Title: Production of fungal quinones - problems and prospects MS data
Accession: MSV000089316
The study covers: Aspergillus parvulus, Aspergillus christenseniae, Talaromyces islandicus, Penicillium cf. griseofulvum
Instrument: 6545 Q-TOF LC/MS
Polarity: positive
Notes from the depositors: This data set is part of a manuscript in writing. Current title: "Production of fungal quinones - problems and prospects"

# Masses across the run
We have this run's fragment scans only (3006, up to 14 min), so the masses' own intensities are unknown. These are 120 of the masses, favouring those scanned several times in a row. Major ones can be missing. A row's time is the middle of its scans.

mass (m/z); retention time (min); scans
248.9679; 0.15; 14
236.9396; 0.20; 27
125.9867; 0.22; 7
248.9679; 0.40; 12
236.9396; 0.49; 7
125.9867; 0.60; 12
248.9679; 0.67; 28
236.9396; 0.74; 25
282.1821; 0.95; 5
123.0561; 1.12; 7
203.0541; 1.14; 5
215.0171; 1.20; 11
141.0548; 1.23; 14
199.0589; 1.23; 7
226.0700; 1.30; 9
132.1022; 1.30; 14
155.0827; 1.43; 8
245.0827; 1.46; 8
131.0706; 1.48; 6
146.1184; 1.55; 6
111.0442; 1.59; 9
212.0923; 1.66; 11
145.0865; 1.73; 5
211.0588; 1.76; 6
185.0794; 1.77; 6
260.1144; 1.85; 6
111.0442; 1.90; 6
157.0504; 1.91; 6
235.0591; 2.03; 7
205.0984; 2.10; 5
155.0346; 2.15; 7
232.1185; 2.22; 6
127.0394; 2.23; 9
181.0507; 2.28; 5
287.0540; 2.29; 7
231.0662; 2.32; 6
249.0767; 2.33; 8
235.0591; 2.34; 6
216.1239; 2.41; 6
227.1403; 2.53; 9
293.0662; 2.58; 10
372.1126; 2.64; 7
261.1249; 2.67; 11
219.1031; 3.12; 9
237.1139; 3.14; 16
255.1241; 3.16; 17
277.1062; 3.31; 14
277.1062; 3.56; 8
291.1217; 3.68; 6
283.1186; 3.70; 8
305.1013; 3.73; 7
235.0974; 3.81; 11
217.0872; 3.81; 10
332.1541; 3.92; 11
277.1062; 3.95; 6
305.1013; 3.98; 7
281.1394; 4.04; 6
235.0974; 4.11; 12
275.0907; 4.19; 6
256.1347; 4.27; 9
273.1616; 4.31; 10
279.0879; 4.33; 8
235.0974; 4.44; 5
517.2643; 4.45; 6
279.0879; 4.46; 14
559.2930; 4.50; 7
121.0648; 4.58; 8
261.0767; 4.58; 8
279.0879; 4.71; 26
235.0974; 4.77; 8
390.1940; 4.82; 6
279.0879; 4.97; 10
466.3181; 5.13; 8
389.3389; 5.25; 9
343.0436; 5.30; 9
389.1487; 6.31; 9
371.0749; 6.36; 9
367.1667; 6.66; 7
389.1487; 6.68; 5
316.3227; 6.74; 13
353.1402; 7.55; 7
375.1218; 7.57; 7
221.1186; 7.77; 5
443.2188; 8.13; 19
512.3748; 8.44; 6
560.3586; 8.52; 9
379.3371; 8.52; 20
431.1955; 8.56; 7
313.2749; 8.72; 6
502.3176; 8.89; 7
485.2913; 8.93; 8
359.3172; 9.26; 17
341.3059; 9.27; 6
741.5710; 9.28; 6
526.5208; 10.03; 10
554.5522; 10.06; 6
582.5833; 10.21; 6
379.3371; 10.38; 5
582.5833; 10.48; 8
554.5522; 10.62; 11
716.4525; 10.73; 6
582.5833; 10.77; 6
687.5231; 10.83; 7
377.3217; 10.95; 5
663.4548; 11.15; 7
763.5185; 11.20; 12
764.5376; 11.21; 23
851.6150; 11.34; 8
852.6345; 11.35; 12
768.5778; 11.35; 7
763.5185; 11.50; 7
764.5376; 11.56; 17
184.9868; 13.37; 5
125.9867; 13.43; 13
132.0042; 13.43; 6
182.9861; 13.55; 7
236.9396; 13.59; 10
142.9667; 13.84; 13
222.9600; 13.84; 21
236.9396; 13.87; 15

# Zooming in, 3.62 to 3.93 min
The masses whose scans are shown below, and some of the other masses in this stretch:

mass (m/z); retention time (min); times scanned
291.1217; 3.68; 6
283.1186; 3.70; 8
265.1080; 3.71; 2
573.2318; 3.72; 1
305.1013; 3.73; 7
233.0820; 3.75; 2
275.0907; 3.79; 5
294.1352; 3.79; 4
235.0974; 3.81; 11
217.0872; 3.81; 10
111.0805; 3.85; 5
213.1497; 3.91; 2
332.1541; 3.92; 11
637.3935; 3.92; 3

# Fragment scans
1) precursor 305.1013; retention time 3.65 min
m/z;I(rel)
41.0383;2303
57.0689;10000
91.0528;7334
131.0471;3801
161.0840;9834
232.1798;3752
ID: Composition C14H18NaO6+; not identified further. This ion alone may not settle the call.

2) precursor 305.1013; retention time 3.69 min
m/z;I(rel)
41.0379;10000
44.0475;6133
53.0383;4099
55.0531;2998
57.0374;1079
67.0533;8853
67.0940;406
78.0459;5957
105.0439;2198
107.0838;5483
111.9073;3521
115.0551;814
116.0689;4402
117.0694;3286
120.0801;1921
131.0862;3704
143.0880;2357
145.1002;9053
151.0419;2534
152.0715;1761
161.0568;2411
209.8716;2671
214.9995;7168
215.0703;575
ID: Low-mass fragments fit 145.1002 C11H13+, 120.0801 C8H10N+, 117.0694 C9H9+, 105.0439 C6H5N2+, 67.0533 C5H7+, 55.0531 C4H7+, 53.0383 C4H5+, 41.0379 C3H5+. Commonly read as 120.0801 (phenylalanine immonium), though other structures fit.

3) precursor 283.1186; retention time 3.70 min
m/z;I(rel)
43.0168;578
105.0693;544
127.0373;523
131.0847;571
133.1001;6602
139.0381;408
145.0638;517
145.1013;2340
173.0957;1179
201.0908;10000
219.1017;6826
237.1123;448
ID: C14H19O6+; most likely C14H18O6 as [M+H]+. No structure assigned.
Peak formulas, by exact mass:
237.1123 C13H17O4+ loss of CH2O2
219.1017 C13H15O3+ loss of CH2O2 + H2O
201.0908 C13H13O2+
173.0957 C12H13O+
145.1013 C11H13+
145.0638 C10H9O+
139.0381 C7H7O3+
133.1001 C10H13+
131.0847 C10H11+
105.0693 C8H9+
43.0168 C2H3O+

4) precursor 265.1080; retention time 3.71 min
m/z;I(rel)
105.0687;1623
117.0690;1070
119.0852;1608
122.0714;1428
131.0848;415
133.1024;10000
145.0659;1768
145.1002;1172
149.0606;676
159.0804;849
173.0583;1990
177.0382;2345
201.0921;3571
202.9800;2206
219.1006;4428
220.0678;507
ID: Composition C14H17O5+; not identified further. A better scan would help confirm this.

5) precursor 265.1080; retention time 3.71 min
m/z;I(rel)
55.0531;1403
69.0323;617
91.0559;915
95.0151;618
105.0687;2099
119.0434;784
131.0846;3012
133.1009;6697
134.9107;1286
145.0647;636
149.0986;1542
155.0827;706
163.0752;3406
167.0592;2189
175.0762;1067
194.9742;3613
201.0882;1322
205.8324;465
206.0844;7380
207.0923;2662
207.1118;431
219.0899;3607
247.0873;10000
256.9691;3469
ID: Best ion formula, uncertain: C14H17O5+.

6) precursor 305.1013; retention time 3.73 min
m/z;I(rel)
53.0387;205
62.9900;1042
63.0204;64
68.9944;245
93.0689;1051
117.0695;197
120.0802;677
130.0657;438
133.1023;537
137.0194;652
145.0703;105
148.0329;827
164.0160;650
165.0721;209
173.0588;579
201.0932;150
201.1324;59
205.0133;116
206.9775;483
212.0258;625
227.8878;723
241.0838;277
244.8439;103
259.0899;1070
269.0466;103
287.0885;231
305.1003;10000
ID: Elutes with scan 3, and together they fit one molecule, C14H18O6, as [M+H]+ there and [M+Na]+ here. Going by this scan only: Losses from the precursor: H2O to 287.0885, CH2O2 + H2O to 241.0838, C5H8O4 to 173.0588. Low-mass fragments fit 120.0802 C8H10N+, 117.0695 C9H9+, 93.0689 C7H9+, 53.0387 C4H5+. Commonly read as 120.0802 (phenylalanine immonium), though other structures fit.

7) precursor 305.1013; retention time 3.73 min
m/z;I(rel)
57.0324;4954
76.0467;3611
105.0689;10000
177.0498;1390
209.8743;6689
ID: Elutes with scan 3, and the two masses fit one molecule, C14H18O6, as [M+H]+ there and [M+Na]+ here. So this ion is probably C14H18NaO6+.
Peak formulas, by exact mass:
105.0689 C8H9+
57.0324 C3H5O+
Ranked candidates for C14H18O6 [M+Na]+:
CCC(=O)c1oc(CCC(=O)OC)c(C(=O)OC)c1C 0.24
other 0.76

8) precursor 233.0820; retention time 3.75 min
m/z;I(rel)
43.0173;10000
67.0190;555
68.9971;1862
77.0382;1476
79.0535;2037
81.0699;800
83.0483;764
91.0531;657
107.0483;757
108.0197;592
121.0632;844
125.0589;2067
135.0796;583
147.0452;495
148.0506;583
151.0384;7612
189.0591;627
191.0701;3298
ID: C13H13O4+; most likely C13H12O4 as [M+H]+. No structure assigned. Class: Benzopyrans.
Peak formulas, by exact mass:
191.0701 C11H11O3+ loss of C2H2O
151.0384 C8H7O3+ loss of C5H6O
135.0796 C9H11O+ loss of C4H2O3
125.0589 C7H9O2+
121.0632 C8H9O+
107.0483 C7H7O+
91.0531 C7H7+
83.0483 C5H7O+
81.0699 C6H9+
79.0535 C6H7+
77.0382 C6H5+
68.9971 C3HO2+
43.0173 C2H3O+

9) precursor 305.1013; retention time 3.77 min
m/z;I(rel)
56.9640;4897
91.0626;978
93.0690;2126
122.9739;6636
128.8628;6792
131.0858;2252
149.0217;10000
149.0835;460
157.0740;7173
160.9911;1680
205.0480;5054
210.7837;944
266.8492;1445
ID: Appears at about the same time as scan 3, and the two masses fit one molecule, C14H18O6, as [M+H]+ there and [M+Na]+ here. That would make the ion C14H18NaO6+.

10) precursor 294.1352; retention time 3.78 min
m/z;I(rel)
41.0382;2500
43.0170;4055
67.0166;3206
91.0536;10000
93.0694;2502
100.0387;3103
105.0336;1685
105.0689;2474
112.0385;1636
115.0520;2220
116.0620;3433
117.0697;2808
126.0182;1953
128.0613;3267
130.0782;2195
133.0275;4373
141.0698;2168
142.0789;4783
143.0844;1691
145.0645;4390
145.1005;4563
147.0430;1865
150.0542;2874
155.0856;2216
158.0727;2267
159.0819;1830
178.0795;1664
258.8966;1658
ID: C15H20NO5+; most likely C15H19NO5 as [M+H]+. No structure assigned.
Peak formulas, by exact mass:
158.0727 C11H10O+•
155.0856 C12H11+
150.0542 C8H8NO2+
147.0430 C9H7O2+
145.1005 C11H13+
145.0645 C10H9O+
141.0698 C11H9+
133.0275 C8H5O2+
130.0782 C10H10+•
128.0613 C10H8+•
126.0182 C5H4NO3+
117.0697 C9H9+
116.0620 C9H8+•
112.0385 C5H6NO2+
105.0689 C8H9+
105.0336 C7H5O+
100.0387 C4H6NO2+
93.0694 C7H9+
91.0536 C7H7+
67.0166 C4H3O+
43.0170 C2H3O+
41.0382 C3H5+

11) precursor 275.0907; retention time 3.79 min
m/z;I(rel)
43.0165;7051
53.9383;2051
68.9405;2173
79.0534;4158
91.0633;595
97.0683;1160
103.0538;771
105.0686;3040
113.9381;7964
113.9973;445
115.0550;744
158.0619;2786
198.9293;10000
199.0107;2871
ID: Low-mass fragments fit 103.0538 C8H7+, 79.0534 C6H7+.

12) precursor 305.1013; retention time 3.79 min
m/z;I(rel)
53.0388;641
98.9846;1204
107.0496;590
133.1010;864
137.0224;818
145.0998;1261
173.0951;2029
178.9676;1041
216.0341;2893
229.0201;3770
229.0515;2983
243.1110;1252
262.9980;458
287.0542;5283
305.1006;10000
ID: Elutes with scan 3, and the two masses fit one molecule, C14H18O6, as [M+H]+ there and [M+Na]+ here. So this ion is probably C14H18NaO6+.

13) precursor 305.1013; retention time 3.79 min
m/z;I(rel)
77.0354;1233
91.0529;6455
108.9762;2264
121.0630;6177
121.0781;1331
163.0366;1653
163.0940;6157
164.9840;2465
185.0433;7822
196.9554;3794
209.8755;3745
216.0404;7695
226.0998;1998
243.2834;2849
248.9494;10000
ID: Elutes with scan 3, and together they fit one molecule, C14H18O6, as [M+H]+ there and [M+Na]+ here. The ion is then C14H18NaO6+.

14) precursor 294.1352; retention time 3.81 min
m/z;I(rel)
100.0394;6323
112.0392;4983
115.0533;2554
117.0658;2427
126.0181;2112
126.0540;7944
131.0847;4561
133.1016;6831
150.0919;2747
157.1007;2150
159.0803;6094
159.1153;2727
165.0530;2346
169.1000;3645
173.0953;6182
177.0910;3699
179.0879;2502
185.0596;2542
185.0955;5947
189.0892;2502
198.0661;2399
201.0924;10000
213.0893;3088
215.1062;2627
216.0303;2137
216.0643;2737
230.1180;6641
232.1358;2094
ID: C15H20NO5+; most likely C15H19NO5 as [M+H]+. No structure assigned.
Peak formulas, by exact mass:
230.1180 C14H16NO2+ loss of CH2O2 + H2O
216.0643 C12H10NO3+
215.1062 C14H15O2+ loss of CH5NO3
213.0893 C14H13O2+
198.0661 C13H10O2+•
189.0892 C12H13O2+
185.0955 C13H13O+
185.0596 C12H9O2+
177.0910 C11H13O2+
173.0953 C12H13O+
169.1000 C13H13+
165.0530 C9H9O3+
159.1153 C12H15+
159.0803 C11H11O+
157.1007 C12H13+
133.1016 C10H13+
131.0847 C10H11+
126.0540 C6H8NO2+
126.0181 C5H4NO3+
115.0533 C9H7+
112.0392 C5H6NO2+
100.0394 C4H6NO2+

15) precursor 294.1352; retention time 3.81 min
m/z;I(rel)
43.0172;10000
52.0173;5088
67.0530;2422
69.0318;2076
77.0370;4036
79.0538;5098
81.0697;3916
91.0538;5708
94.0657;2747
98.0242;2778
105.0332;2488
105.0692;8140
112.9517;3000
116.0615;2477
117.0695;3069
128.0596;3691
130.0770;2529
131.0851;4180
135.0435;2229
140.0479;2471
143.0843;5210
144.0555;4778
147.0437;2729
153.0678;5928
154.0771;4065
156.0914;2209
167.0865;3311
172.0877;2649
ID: C15H20NO5+; most likely C15H19NO5 as [M+H]+. No structure assigned.
Peak formulas, by exact mass:
172.0877 C12H12O+•
154.0771 C12H10+•
147.0437 C9H7O2+
144.0555 C10H8O+•
143.0843 C11H11+
140.0479 C10H6N+
135.0435 C8H7O2+
131.0851 C10H11+
130.0770 C10H10+•
117.0695 C9H9+
116.0615 C9H8+•
105.0692 C8H9+
105.0332 C7H5O+
98.0242 C4H4NO2+
94.0657 C6H8N+
91.0538 C7H7+
81.0697 C6H9+
79.0538 C6H7+
67.0530 C5H7+
52.0173 C3H2N+
43.0172 C2H3O+

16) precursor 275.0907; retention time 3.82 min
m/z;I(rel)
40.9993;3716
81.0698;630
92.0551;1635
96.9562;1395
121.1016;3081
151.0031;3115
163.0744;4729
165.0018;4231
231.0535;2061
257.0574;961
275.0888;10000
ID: Low-mass fragments fit 121.1016 C9H13+, 81.0698 C6H9+.

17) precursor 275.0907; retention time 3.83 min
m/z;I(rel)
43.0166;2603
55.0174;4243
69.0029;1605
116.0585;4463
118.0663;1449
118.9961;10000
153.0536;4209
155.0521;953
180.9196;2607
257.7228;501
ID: Low-mass fragments fit 55.0174 C3H3O+, 43.0166 C2H3O+.

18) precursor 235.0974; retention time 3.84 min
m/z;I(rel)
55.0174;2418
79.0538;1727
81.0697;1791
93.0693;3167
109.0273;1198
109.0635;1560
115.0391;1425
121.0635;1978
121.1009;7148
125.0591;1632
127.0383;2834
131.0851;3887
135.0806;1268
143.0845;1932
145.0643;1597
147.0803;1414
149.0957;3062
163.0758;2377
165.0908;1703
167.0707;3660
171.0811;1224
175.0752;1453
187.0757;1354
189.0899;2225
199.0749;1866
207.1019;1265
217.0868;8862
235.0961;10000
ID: C13H15O4+; most likely C13H14O4 as [M+H]+. No structure assigned.
Peak formulas, by exact mass:
235.0961 C13H15O4+ (precursor)
207.1019 C12H15O3+ loss of CO
199.0749 C13H11O2+ loss of 2 H2O
189.0899 C12H13O2+ loss of CH2O2
187.0757 C12H11O2+ loss of CH4O2
175.0752 C11H11O2+ loss of C2H4O2
167.0707 C9H11O3+ loss of C4H4O
165.0908 C10H13O2+ loss of C3H2O2
149.0957 C10H13O+ loss of C3H2O3
147.0803 C10H11O+ loss of C3H4O3
145.0643 C10H9O+ loss of C3H6O3
143.0845 C11H11+ loss of C2H4O4
135.0806 C9H11O+
131.0851 C10H11+
127.0383 C6H7O3+
125.0591 C7H9O2+
121.1009 C9H13+
121.0635 C8H9O+
115.0391 C5H7O3+
109.0635 C7H9O+
109.0273 C6H5O2+
93.0693 C7H9+
81.0697 C6H9+
79.0538 C6H7+
55.0174 C3H3O+
Ranked candidates for C13H14O4 [M+H]+:
CC1OC(=O)C2=C1OC1C=CCC(C)(C1)C2=O 0.14
other 0.86

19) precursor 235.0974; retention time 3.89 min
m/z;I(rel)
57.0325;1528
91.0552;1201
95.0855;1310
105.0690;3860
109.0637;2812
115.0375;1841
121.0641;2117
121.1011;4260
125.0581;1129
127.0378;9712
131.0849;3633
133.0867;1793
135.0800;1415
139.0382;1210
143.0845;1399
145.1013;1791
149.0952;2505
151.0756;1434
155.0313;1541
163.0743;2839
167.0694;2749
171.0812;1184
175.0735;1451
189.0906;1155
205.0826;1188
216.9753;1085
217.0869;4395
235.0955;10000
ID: C13H15O4+; most likely C13H14O4 as [M+H]+. No structure assigned.
Peak formulas, by exact mass:
235.0955 C13H15O4+ (precursor)
189.0906 C12H13O2+ loss of CH2O2
167.0694 C9H11O3+ loss of C4H4O
163.0743 C10H11O2+ loss of C3H4O2
151.0756 C9H11O2+ loss of C4H4O2
149.0952 C10H13O+ loss of C3H2O3
145.1013 C11H13+ loss of C2H2O4
143.0845 C11H11+ loss of C2H4O4
139.0382 C7H7O3+ loss of C6H8O
135.0800 C9H11O+
131.0849 C10H11+
127.0378 C6H7O3+
121.1011 C9H13+
121.0641 C8H9O+
115.0375 C5H7O3+
109.0637 C7H9O+
105.0690 C8H9+
95.0855 C7H11+
57.0325 C3H5O+
Ranked candidates for C13H14O4 [M+H]+:
CC1OC(=O)C2=C1OC1C=CCC(C)(C1)C2=O 0.13
other 0.87

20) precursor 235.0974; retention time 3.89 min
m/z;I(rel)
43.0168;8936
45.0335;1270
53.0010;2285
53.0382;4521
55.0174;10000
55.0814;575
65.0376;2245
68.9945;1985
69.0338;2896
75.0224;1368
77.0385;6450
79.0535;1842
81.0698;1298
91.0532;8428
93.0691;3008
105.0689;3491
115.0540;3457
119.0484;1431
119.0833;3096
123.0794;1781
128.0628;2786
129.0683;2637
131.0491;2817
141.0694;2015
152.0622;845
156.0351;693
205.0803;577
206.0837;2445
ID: C13H15O4+; most likely C13H14O4 as [M+H]+. No structure assigned.
Peak formulas, by exact mass:
141.0694 C11H9+ loss of C2H6O4
131.0491 C9H7O+
129.0683 C10H9+
123.0794 C8H11O+
119.0484 C8H7O+
115.0540 C9H7+
105.0689 C8H9+
93.0691 C7H9+
91.0532 C7H7+
81.0698 C6H9+
79.0535 C6H7+
77.0385 C6H5+
69.0338 C4H5O+
65.0376 C5H5+
55.0174 C3H3O+
53.0382 C4H5+
53.0010 C3HO+
45.0335 C2H5O+
43.0168 C2H3O+
Ranked candidates for C13H14O4 [M+H]+:
O=C(CO)C1=COC=C(CC2=CC=CCC2)O1 0.10
other 0.90

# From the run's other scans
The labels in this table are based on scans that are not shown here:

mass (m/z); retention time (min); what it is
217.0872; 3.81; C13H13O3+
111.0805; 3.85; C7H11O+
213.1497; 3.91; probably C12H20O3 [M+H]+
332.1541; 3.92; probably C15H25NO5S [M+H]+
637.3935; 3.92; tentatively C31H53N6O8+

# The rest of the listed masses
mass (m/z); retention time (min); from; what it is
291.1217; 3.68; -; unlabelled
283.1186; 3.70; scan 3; probably C14H18O6 [M+H]+
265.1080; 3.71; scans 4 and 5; probably C14H17O5+
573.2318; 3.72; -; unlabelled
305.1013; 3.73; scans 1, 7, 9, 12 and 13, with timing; probably [M+Na]+ of the molecule that gives 283.1186 (C14H18O6)
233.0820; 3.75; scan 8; probably C13H12O4 [M+H]+
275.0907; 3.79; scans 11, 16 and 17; unlabelled
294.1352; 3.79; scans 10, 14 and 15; probably C15H19NO5 [M+H]+
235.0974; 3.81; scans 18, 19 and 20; probably C13H14O4 [M+H]+

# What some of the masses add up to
- At 3.70 min, 2 masses probably come from one molecule, C14H18O6: 283.1186 [M+H]+ and 305.1013 [M+Na]+.